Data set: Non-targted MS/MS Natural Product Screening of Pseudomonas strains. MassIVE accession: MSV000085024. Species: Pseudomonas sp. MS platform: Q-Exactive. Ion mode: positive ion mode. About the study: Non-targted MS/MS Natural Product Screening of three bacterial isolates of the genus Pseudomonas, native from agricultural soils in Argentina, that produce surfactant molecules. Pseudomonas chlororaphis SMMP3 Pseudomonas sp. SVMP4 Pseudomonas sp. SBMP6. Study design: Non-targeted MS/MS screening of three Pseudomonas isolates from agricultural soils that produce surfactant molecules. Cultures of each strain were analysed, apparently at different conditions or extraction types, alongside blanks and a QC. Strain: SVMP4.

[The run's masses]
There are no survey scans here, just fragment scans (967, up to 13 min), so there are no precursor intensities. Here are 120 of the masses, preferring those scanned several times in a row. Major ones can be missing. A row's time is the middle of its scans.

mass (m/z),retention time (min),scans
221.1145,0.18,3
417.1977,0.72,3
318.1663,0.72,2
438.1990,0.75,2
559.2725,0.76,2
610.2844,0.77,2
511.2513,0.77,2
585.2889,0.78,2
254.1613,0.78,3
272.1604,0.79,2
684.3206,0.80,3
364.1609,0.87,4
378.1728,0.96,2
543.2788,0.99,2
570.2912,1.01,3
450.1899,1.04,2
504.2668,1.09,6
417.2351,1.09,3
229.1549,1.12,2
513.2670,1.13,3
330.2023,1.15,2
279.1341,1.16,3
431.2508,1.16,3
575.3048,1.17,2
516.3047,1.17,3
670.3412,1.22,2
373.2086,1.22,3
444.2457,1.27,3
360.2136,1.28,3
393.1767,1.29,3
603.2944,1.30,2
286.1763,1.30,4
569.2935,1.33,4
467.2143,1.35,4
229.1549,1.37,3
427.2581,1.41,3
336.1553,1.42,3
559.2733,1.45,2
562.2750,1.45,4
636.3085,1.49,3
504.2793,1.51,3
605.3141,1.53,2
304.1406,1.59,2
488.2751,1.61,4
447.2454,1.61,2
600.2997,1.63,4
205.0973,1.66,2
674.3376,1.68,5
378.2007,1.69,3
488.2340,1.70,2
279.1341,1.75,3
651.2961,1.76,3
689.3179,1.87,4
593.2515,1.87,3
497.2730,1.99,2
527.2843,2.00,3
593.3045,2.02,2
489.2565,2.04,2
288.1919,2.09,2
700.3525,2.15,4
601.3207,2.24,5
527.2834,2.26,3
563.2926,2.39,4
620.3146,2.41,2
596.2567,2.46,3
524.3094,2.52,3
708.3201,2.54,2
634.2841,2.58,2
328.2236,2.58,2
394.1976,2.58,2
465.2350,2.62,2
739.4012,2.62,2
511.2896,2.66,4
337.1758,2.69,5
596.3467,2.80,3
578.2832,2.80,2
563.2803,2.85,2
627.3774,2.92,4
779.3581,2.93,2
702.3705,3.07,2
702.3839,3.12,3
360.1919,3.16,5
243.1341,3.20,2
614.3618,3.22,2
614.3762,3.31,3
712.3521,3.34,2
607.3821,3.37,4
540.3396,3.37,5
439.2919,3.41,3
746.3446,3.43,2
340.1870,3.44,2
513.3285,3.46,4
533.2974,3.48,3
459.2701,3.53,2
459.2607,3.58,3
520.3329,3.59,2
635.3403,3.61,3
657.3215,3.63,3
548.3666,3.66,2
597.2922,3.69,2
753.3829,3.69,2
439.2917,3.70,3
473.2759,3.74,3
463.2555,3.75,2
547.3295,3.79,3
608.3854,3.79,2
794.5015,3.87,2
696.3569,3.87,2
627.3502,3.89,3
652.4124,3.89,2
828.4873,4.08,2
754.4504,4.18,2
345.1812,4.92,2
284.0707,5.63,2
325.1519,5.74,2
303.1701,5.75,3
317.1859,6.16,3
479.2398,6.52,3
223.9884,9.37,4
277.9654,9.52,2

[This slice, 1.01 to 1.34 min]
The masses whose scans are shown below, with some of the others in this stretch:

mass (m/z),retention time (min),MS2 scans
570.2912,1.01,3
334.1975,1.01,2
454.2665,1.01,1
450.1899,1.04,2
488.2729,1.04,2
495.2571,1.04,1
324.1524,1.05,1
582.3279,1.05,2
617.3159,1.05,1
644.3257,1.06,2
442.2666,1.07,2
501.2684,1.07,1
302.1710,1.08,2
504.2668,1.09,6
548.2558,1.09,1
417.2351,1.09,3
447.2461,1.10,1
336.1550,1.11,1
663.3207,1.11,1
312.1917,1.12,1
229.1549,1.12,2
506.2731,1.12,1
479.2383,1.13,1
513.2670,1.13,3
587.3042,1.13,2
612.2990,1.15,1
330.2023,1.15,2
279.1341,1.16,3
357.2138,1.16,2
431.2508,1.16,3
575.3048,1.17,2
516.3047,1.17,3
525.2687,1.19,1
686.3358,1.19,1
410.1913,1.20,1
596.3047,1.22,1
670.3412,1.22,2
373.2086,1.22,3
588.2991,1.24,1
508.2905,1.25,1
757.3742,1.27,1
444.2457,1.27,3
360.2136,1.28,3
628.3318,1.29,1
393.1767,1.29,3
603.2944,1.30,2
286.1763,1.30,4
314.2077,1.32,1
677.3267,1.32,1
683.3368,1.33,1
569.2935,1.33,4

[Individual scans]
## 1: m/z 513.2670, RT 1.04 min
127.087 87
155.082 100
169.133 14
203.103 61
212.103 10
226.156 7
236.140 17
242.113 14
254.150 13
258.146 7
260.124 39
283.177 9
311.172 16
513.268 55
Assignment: Likely CC(C)C(NC(=O)C1CCCN1C(=O)CN)C(=O)NCC(=O)N1CCCC1C(=O)NC(CO)C(=O)O or a close isomer (C22H36N6O8, [M+H]+). Likely class: Polypeptides.
Peak assignments:
513.268: precursor
311.172: C14H23N4O4+
283.177: C13H23N4O3+
260.124: C10H18N3O5+
254.150: C12H20N3O3+
242.113: C10H16N3O4+
236.140: C12H18N3O2+
226.156: C11H20N3O2+
212.103: C9H14N3O3+
203.103: C8H15N2O4+
169.133: C9H17N2O+
155.082: C7H11N2O2+
127.087: C6H11N2O+

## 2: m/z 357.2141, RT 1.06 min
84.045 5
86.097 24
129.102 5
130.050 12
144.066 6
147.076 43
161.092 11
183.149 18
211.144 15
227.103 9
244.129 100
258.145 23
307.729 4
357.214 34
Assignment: Likely formula C16H28N4O5 ([M+H]+, ion C16H29N4O5+).
Possible structures for C16H28N4O5 [M+H]+ (probability):
0.12 Ile-Pro-Gln, CCC(C)C(N)C(=O)N1CCCC1C(=O)NC(CCC(N)=O)C(=O)O
0.12 Leu-Pro-Gln, CC(C)CC(N)C(=O)N1CCCC1C(=O)NC(CCC(N)=O)C(=O)O
0.76 other
Peak assignments:
357.214: precursor
258.145: C11H20N3O4+
244.129: C10H18N3O4+
227.103: C10H15N2O4+
211.144: C11H19N2O2+
183.149: C10H19N2O+
161.092: C6H13N2O3+
147.076: C5H11N2O3+
144.066: C6H10NO3+
130.050: C5H8NO3+
129.102: C6H13N2O+
86.097: C5H12N+
84.045: C4H6NO+

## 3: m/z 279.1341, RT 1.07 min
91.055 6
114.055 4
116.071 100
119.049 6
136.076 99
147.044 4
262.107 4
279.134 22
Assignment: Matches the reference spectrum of tyrosyl-proline. Formula C14H18N2O4, ion [M+H]+, structure NC(Cc1ccc(O)cc1)C(=O)N1CCCC1C(=O)O. Belongs to Organic acids and derivatives > Carboxylic acids and derivatives.
Peak assignments:
279.134: precursor
262.107: C14H16NO4+
147.044: C9H7O2+
136.076: C8H10NO+ tyrosine immonium
119.049: C8H7O+
116.071: C5H10NO2+ from *N1CCCC1C(=O)O
114.055: C5H8NO2+ from *N1CCCC1C(=O)O
91.055: C7H7+ benzyl/tropylium

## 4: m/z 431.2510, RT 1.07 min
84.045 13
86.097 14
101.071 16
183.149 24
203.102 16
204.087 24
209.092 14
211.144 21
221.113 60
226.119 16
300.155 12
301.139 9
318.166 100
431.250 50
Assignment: Likely formula C19H34N4O7 ([M+H]+, ion C19H35N4O7+). Likely class: Carboxylic acids and derivatives.
Peak assignments:
431.250: precursor
318.166: C13H24N3O6+
300.155: C13H22N3O5+
226.119: C10H16N3O3+
221.113: C8H17N2O5+
211.144: C11H19N2O2+
209.092: C10H13N2O3+
204.087: C8H14NO5+
203.102: C8H15N2O4+
183.149: C10H19N2O+
101.071: C4H9N2O+
86.097: C5H12N+
84.045: C4H6NO+

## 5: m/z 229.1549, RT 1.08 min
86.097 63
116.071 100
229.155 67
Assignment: [M+H]+ of C11H20N2O3; a weak lead is H-Ile-Pro-OH, CCC(C)C(N)C(=O)N1CCCC1C(=O)O or something close to it. Likely class: Carboxylic acids and derivatives.
Possible structures for C11H20N2O3 [M+H]+ (probability):
0.09 H-Ile-Pro-OH, CCC(C)C(N)C(=O)N1CCCC1C(=O)O
0.09 Leucylproline, CC(C)CC(N)C(=O)N1CCCC1C(=O)O
0.82 other
Peak assignments:
229.155: precursor
116.071: C5H10NO2+
86.097: C5H12N+

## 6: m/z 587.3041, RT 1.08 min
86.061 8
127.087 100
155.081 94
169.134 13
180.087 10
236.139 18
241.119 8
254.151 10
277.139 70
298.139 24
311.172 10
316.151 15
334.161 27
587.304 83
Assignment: By mass alone: 169.134 C9H17N2O+, 155.081 C7H11N2O2+, 127.087 C6H11N2O+, 86.061 C4H8NO+. Formula candidates: C25H43N6O10+, score 0.29.

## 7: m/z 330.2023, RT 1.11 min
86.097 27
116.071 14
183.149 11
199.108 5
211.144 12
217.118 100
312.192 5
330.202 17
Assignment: Likely formula C15H27N3O5 ([M+H]+, ion C15H28N3O5+). Likely class: Carboxylic acids and derivatives.
Peak assignments:
330.202: precursor
312.192: C15H26N3O4+
217.118: C9H17N2O4+
211.144: C11H19N2O2+
199.108: C9H15N2O3+
183.149: C10H19N2O+
116.071: C5H10NO2+
86.097: C5H12N+

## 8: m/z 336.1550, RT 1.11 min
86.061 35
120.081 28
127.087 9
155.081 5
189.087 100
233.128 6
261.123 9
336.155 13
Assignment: Likely formula C16H21N3O5 ([M+H]+, ion C16H22N3O5+). Likely class: Carboxylic acids and derivatives.
Possible structures for C16H21N3O5 [M+H]+ (probability):
0.22 NC(Cc1ccccc1)C(=O)N1CC(O)CC1C(=O)NCC(=O)O (in silico)
0.78 other
Peak assignments:
336.155: precursor
261.123: C14H17N2O3+
233.128: C13H17N2O2+
189.087: C7H13N2O4+
155.081: C7H11N2O2+
127.087: C6H11N2O+
120.081: C8H10N+
86.061: C4H8NO+

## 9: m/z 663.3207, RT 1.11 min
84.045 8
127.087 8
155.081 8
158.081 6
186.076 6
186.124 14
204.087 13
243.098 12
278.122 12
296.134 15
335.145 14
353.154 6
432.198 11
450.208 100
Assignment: By mass alone: 158.081 C7H12NO3+, 127.087 C6H11N2O+, 84.045 C4H6NO+.

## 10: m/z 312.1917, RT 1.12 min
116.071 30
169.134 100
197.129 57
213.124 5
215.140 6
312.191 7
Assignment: Likely formula C15H25N3O4 ([M+H]+, ion C15H26N3O4+). Likely class: Carboxylic acids and derivatives.
Possible structures for C15H25N3O4 [M+H]+ (probability):
0.48 Pro-Val-Pro, CC(C)C(NC(=O)C1CCCN1)C(=O)N1CCCC1C(=O)O
0.11 Val-pro-pro, CC(C)C(N)C(=O)N1CCCC1C(=O)N1CCCC1C(=O)O
0.41 other
Peak assignments:
312.191: precursor
215.140: C10H19N2O3+
213.124: C10H17N2O3+
197.129: C10H17N2O2+
169.134: C9H17N2O+
116.071: C5H10NO2+

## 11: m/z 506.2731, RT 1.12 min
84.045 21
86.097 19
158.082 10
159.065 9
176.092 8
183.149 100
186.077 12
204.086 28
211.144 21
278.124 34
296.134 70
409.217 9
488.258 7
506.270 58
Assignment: Tentative composition C21H38N5O9+. The selected precursor is its M+2 isotope peak.

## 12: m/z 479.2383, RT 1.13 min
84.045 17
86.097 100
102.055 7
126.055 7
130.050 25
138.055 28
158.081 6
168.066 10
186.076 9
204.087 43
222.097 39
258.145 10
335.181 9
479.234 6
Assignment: By mass alone: 168.066 C8H10NO3+, 158.081 C7H12NO3+, 138.055 C7H8NO2+, 130.050 C5H8NO3+, 126.055 C6H8NO2+, 102.055 C4H8NO2+, 86.097 C5H12N+. Possible markers: 86.097 (leucine or isoleucine immonium). Formula candidates: C24H35N2O8+, score 0.39.

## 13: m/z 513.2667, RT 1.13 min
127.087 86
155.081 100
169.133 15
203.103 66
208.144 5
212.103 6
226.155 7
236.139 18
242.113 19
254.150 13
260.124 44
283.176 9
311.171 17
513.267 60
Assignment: Likely CC(C)C(NC(=O)C1CCCN1C(=O)CN)C(=O)NCC(=O)N1CCCC1C(=O)NC(CO)C(=O)O or a close isomer (C22H36N6O8, [M+H]+).
Peak assignments:
513.267: precursor
260.124: C10H18N3O5+
254.150: C12H20N3O3+
242.113: C10H16N3O4+
236.139: C12H18N3O2+
226.155: C11H20N3O2+
212.103: C9H14N3O3+
208.144: C11H18N3O+
203.103: C8H15N2O4+
169.133: C9H17N2O+
155.081: C7H11N2O2+
127.087: C6H11N2O+

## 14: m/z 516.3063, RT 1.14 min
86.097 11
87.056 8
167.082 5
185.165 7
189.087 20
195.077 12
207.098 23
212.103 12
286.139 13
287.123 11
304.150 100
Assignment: By mass alone: 167.082 C8H11N2O2+, 87.056 C3H7N2O+, 86.097 C5H12N+. Formula candidates: C28H42N3O6+, score 0.13.

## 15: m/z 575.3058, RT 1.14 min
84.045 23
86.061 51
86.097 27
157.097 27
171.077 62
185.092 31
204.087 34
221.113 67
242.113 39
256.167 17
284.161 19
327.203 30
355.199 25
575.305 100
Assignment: By mass alone: 171.077 C7H11N2O3+, 157.097 C7H13N2O2+, 86.097 C5H12N+, 86.061 C4H8NO+, 84.045 C4H6NO+. Possible markers: 86.097 (leucine or isoleucine immonium), 84.045 (glutamate or glutamine fragment).

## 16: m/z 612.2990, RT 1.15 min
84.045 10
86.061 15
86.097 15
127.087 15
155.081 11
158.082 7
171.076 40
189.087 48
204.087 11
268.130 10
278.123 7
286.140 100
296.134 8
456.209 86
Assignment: By mass alone: 171.076 C7H11N2O3+, 155.081 C7H11N2O2+, 127.087 C6H11N2O+, 86.097 C5H12N+. Possible markers: 86.097 (leucine or isoleucine immonium).

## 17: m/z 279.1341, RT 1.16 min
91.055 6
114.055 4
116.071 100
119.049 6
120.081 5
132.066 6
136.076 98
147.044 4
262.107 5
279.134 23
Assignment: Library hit: tyrosyl-proline; C14H18N2O4; [M+H]+; NC(Cc1ccc(O)cc1)C(=O)N1CCCC1C(=O)O.
Peak assignments:
279.134: precursor
262.107: C14H16NO4+
147.044: C9H7O2+
136.076: C8H10NO+ tyrosine immonium
119.049: C8H7O+
116.071: C5H10NO2+ from *N1CCCC1C(=O)O
114.055: C5H8NO2+ from *N1CCCC1C(=O)O
91.055: C7H7+ benzyl/tropylium

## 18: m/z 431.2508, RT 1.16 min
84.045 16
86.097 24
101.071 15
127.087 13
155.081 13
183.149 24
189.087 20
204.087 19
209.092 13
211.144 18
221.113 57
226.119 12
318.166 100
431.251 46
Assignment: Likely formula C19H34N4O7 ([M+H]+, ion C19H35N4O7+). Likely class: Carboxylic acids and derivatives.
Peak assignments:
431.251: precursor
318.166: C13H24N3O6+
226.119: C10H16N3O3+
221.113: C8H17N2O5+
211.144: C11H19N2O2+
209.092: C10H13N2O3+
204.087: C8H14NO5+
189.087: C7H13N2O4+
183.149: C10H19N2O+
155.081: C7H11N2O2+
127.087: C6H11N2O+
101.071: C4H9N2O+
86.097: C5H12N+
84.045: C4H6NO+

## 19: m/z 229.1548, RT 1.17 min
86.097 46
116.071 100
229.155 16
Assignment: Likely formula C11H20N2O3 ([M+H]+, ion C11H21N2O3+). Likely class: Carboxylic acids and derivatives.
Possible structures for C11H20N2O3 [M+H]+ (probability):
0.29 H-Ile-Pro-OH, CCC(C)C(N)C(=O)N1CCCC1C(=O)O
0.17 Leucylproline, CC(C)CC(N)C(=O)N1CCCC1C(=O)O
0.54 other
Peak assignments:
229.155: precursor
116.071: C5H10NO2+
86.097: C5H12N+

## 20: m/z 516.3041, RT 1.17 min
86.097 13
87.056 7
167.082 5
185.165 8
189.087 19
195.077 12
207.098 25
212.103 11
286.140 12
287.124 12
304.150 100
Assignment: By mass alone: 87.056 C3H7N2O+, 86.097 C5H12N+.

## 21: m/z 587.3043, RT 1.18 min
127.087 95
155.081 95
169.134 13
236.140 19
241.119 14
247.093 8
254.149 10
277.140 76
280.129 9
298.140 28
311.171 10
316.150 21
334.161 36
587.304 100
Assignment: By mass alone: 169.134 C9H17N2O+, 155.081 C7H11N2O2+, 127.087 C6H11N2O+. Formula candidates: C25H43N6O10+, score 0.41.

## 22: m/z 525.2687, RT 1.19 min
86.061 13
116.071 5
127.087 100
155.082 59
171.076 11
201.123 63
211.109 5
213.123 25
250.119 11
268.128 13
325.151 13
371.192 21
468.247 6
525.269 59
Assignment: By mass alone: 171.076 C7H11N2O3+, 155.082 C7H11N2O2+, 127.087 C6H11N2O+, 116.071 C5H10NO2+.

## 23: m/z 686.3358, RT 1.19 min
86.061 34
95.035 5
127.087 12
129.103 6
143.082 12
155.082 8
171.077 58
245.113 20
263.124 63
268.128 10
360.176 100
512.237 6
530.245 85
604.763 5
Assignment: By mass alone: 171.077 C7H11N2O3+, 155.082 C7H11N2O2+, 143.082 C6H11N2O2+, 129.103 C6H13N2O+, 127.087 C6H11N2O+, 86.061 C4H8NO+.

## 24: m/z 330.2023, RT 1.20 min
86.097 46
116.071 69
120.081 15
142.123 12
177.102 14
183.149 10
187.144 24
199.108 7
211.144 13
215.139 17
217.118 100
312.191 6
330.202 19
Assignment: [M+H]+ of C15H27N3O5; a weak lead is Ile-Thr-Pro, CCC(C)C(N)C(=O)NC(C(=O)N1CCCC1C(=O)O)C(C)O or something close to it. Likely class: Carboxylic acids and derivatives.
Possible structures for C15H27N3O5 [M+H]+ (probability):
0.25 Ile-Thr-Pro, CCC(C)C(N)C(=O)NC(C(=O)N1CCCC1C(=O)O)C(C)O
0.13 Leu-Thr-Pro, CC(C)CC(N)C(=O)NC(C(=O)N1CCCC1C(=O)O)C(C)O
0.62 other
Peak assignments:
330.202: precursor
217.118: C9H17N2O4+
215.139: C10H19N2O3+
211.144: C11H19N2O2+
199.108: C9H15N2O3+
187.144: C9H19N2O2+
183.149: C10H19N2O+
177.102: C10H13N2O+
142.123: C8H16NO+
120.081: C8H10N+
116.071: C5H10NO2+
86.097: C5H12N+

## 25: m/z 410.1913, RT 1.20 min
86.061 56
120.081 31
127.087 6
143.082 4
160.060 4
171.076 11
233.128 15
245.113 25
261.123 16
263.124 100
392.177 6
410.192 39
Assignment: Likely formula C19H27N3O7 ([M+H]+, ion C19H28N3O7+).
Possible structures for C19H27N3O7 [M+H]+ (probability):
0.15 NC(Cc1ccccc1)C(=O)N1CC(O)CC1C(=O)NCC(=O)OCC(O)CO (in silico)
0.04 NC(Cc1ccccc1)C(=O)N1CCC(O)C1C(=O)NCC(=O)OCC(O)CO (in silico)
0.81 other
Peak assignments:
410.192: precursor
263.124: C10H19N2O6+
261.123: C14H17N2O3+
245.113: C10H17N2O5+
233.128: C13H17N2O2+
171.076: C7H11N2O3+
160.060: C6H10NO4+
143.082: C6H11N2O2+
127.087: C6H11N2O+
120.081: C8H10N+
86.061: C4H8NO+

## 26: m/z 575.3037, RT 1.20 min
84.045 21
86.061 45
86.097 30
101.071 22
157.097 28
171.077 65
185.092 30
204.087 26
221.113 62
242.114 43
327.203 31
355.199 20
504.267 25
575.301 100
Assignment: By mass alone: 171.077 C7H11N2O3+, 157.097 C7H13N2O2+, 101.071 C4H9N2O+, 86.097 C5H12N+, 86.061 C4H8NO+, 84.045 C4H6NO+. Possible markers: 86.097 (leucine or isoleucine immonium), 84.045 (glutamate or glutamine fragment). Formula candidates: C24H43N6O10+, score 0.35.

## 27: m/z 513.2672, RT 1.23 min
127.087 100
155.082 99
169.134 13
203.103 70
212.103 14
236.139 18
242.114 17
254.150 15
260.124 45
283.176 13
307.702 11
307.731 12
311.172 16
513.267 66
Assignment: Likely CC(C)C(NC(=O)C1CCCN1C(=O)CN)C(=O)NCC(=O)N1CCCC1C(=O)NC(CO)C(=O)O or a close isomer (C22H36N6O8, [M+H]+). Likely class: Polypeptides.
Peak assignments:
513.267: precursor
311.172: C14H23N4O4+
283.176: C12H27O7+
260.124: C10H18N3O5+
254.150: C12H20N3O3+
242.114: C10H16N3O4+
236.139: C12H18N3O2+
212.103: C9H14N3O3+
203.103: C8H15N2O4+
169.134: C9H17N2O+
155.082: C7H11N2O2+
127.087: C6H11N2O+

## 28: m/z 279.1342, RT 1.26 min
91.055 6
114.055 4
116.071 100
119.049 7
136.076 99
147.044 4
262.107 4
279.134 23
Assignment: Putatively tyrosyl-proline (C14H18N2O4, [M+H]+): NC(Cc1ccc(O)cc1)C(=O)N1CCCC1C(=O)O. Compound class: Organic acids and derivatives > Carboxylic acids and derivatives.
Peak assignments:
279.134: precursor
262.107: C14H16NO4+
147.044: C9H7O2+
136.076: C8H10NO+ tyrosine immonium
119.049: C8H7O+
116.071: C5H10NO2+ from *N1CCCC1C(=O)O
114.055: C5H8NO2+ from *N1CCCC1C(=O)O
91.055: C7H7+ benzyl/tropylium

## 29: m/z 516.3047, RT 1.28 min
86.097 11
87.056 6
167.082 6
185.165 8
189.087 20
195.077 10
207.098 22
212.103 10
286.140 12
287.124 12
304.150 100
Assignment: By mass alone: 167.082 C8H11N2O2+, 86.097 C5H12N+. Formula candidates: C26H43N3NaO6+, score 0.27.

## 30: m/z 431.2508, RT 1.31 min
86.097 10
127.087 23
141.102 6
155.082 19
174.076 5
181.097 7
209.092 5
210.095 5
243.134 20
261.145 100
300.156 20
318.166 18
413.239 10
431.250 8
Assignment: Tentative composition C19H35N4O7+.
Peak assignments:
431.250: precursor
318.166: C13H24N3O6+
300.156: C13H22N3O5+
261.145: C11H21N2O5+
243.134: C11H19N2O4+
209.092: C10H13N2O3+
181.097: C9H13N2O2+
174.076: C7H12NO4+
155.082: C7H11N2O2+
141.102: C7H13N2O+
127.087: C6H11N2O+
86.097: C5H12N+

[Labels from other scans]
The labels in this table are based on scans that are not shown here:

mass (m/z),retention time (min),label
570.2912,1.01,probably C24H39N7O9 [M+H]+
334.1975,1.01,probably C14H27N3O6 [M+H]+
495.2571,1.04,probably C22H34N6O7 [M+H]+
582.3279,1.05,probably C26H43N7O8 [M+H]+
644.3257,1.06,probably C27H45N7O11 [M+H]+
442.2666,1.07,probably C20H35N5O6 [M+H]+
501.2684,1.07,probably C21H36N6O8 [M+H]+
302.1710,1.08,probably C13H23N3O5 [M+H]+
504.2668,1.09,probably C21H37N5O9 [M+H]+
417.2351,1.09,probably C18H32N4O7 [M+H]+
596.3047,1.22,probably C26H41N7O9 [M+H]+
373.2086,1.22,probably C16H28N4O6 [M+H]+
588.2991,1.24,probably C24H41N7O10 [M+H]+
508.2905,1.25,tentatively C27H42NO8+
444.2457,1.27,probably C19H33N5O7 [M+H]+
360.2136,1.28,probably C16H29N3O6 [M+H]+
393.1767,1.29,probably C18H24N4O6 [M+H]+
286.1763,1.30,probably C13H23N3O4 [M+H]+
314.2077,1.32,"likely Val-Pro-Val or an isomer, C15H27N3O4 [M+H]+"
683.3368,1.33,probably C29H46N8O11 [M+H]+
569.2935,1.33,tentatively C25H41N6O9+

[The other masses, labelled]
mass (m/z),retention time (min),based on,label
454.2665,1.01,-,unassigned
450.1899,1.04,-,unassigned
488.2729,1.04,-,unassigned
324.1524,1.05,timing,probably [M+Na]+ of the molecule that gives 302.1710 (C13H23N3O5)
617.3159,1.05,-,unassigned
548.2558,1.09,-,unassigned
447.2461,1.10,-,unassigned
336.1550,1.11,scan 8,probably C16H21N3O5 [M+H]+
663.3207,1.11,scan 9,unassigned
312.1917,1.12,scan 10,probably C15H25N3O4 [M+H]+
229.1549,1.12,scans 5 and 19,"tentatively H-Ile-Pro-OH or an isomer, C11H20N2O3 [M+H]+"
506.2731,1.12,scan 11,perhaps an isotope peak of C21H38N5O9+
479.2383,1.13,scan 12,unassigned
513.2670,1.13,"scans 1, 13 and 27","likely CC(C)C(NC(=O)C1CCCN1C(=O)CN)C(=O)NCC(=O)N1CCCC1C(=O)NC(CO)C(=O)O or an isomer, C22H36N6O8 [M+H]+"
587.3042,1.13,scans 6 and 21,unassigned
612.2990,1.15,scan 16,unassigned
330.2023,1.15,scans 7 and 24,"tentatively Ile-Thr-Pro or an isomer, C15H27N3O5 [M+H]+"
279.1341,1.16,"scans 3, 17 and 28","putatively tyrosyl-proline, C14H18N2O4 [M+H]+"
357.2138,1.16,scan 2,probably C16H28N4O5 [M+H]+
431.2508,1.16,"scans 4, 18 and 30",probably C19H34N4O7 [M+H]+
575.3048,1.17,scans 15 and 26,unassigned
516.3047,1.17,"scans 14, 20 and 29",unassigned
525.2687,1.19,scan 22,unassigned
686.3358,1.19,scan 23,unassigned
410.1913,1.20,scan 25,probably C19H27N3O7 [M+H]+
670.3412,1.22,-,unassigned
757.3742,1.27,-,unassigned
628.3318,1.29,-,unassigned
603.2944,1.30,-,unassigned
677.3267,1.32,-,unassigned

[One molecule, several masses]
- At 1.08 min, 2 masses probably come from one molecule, C13H23N3O5: 302.1710 [M+H]+ and 324.1524 [M+Na]+.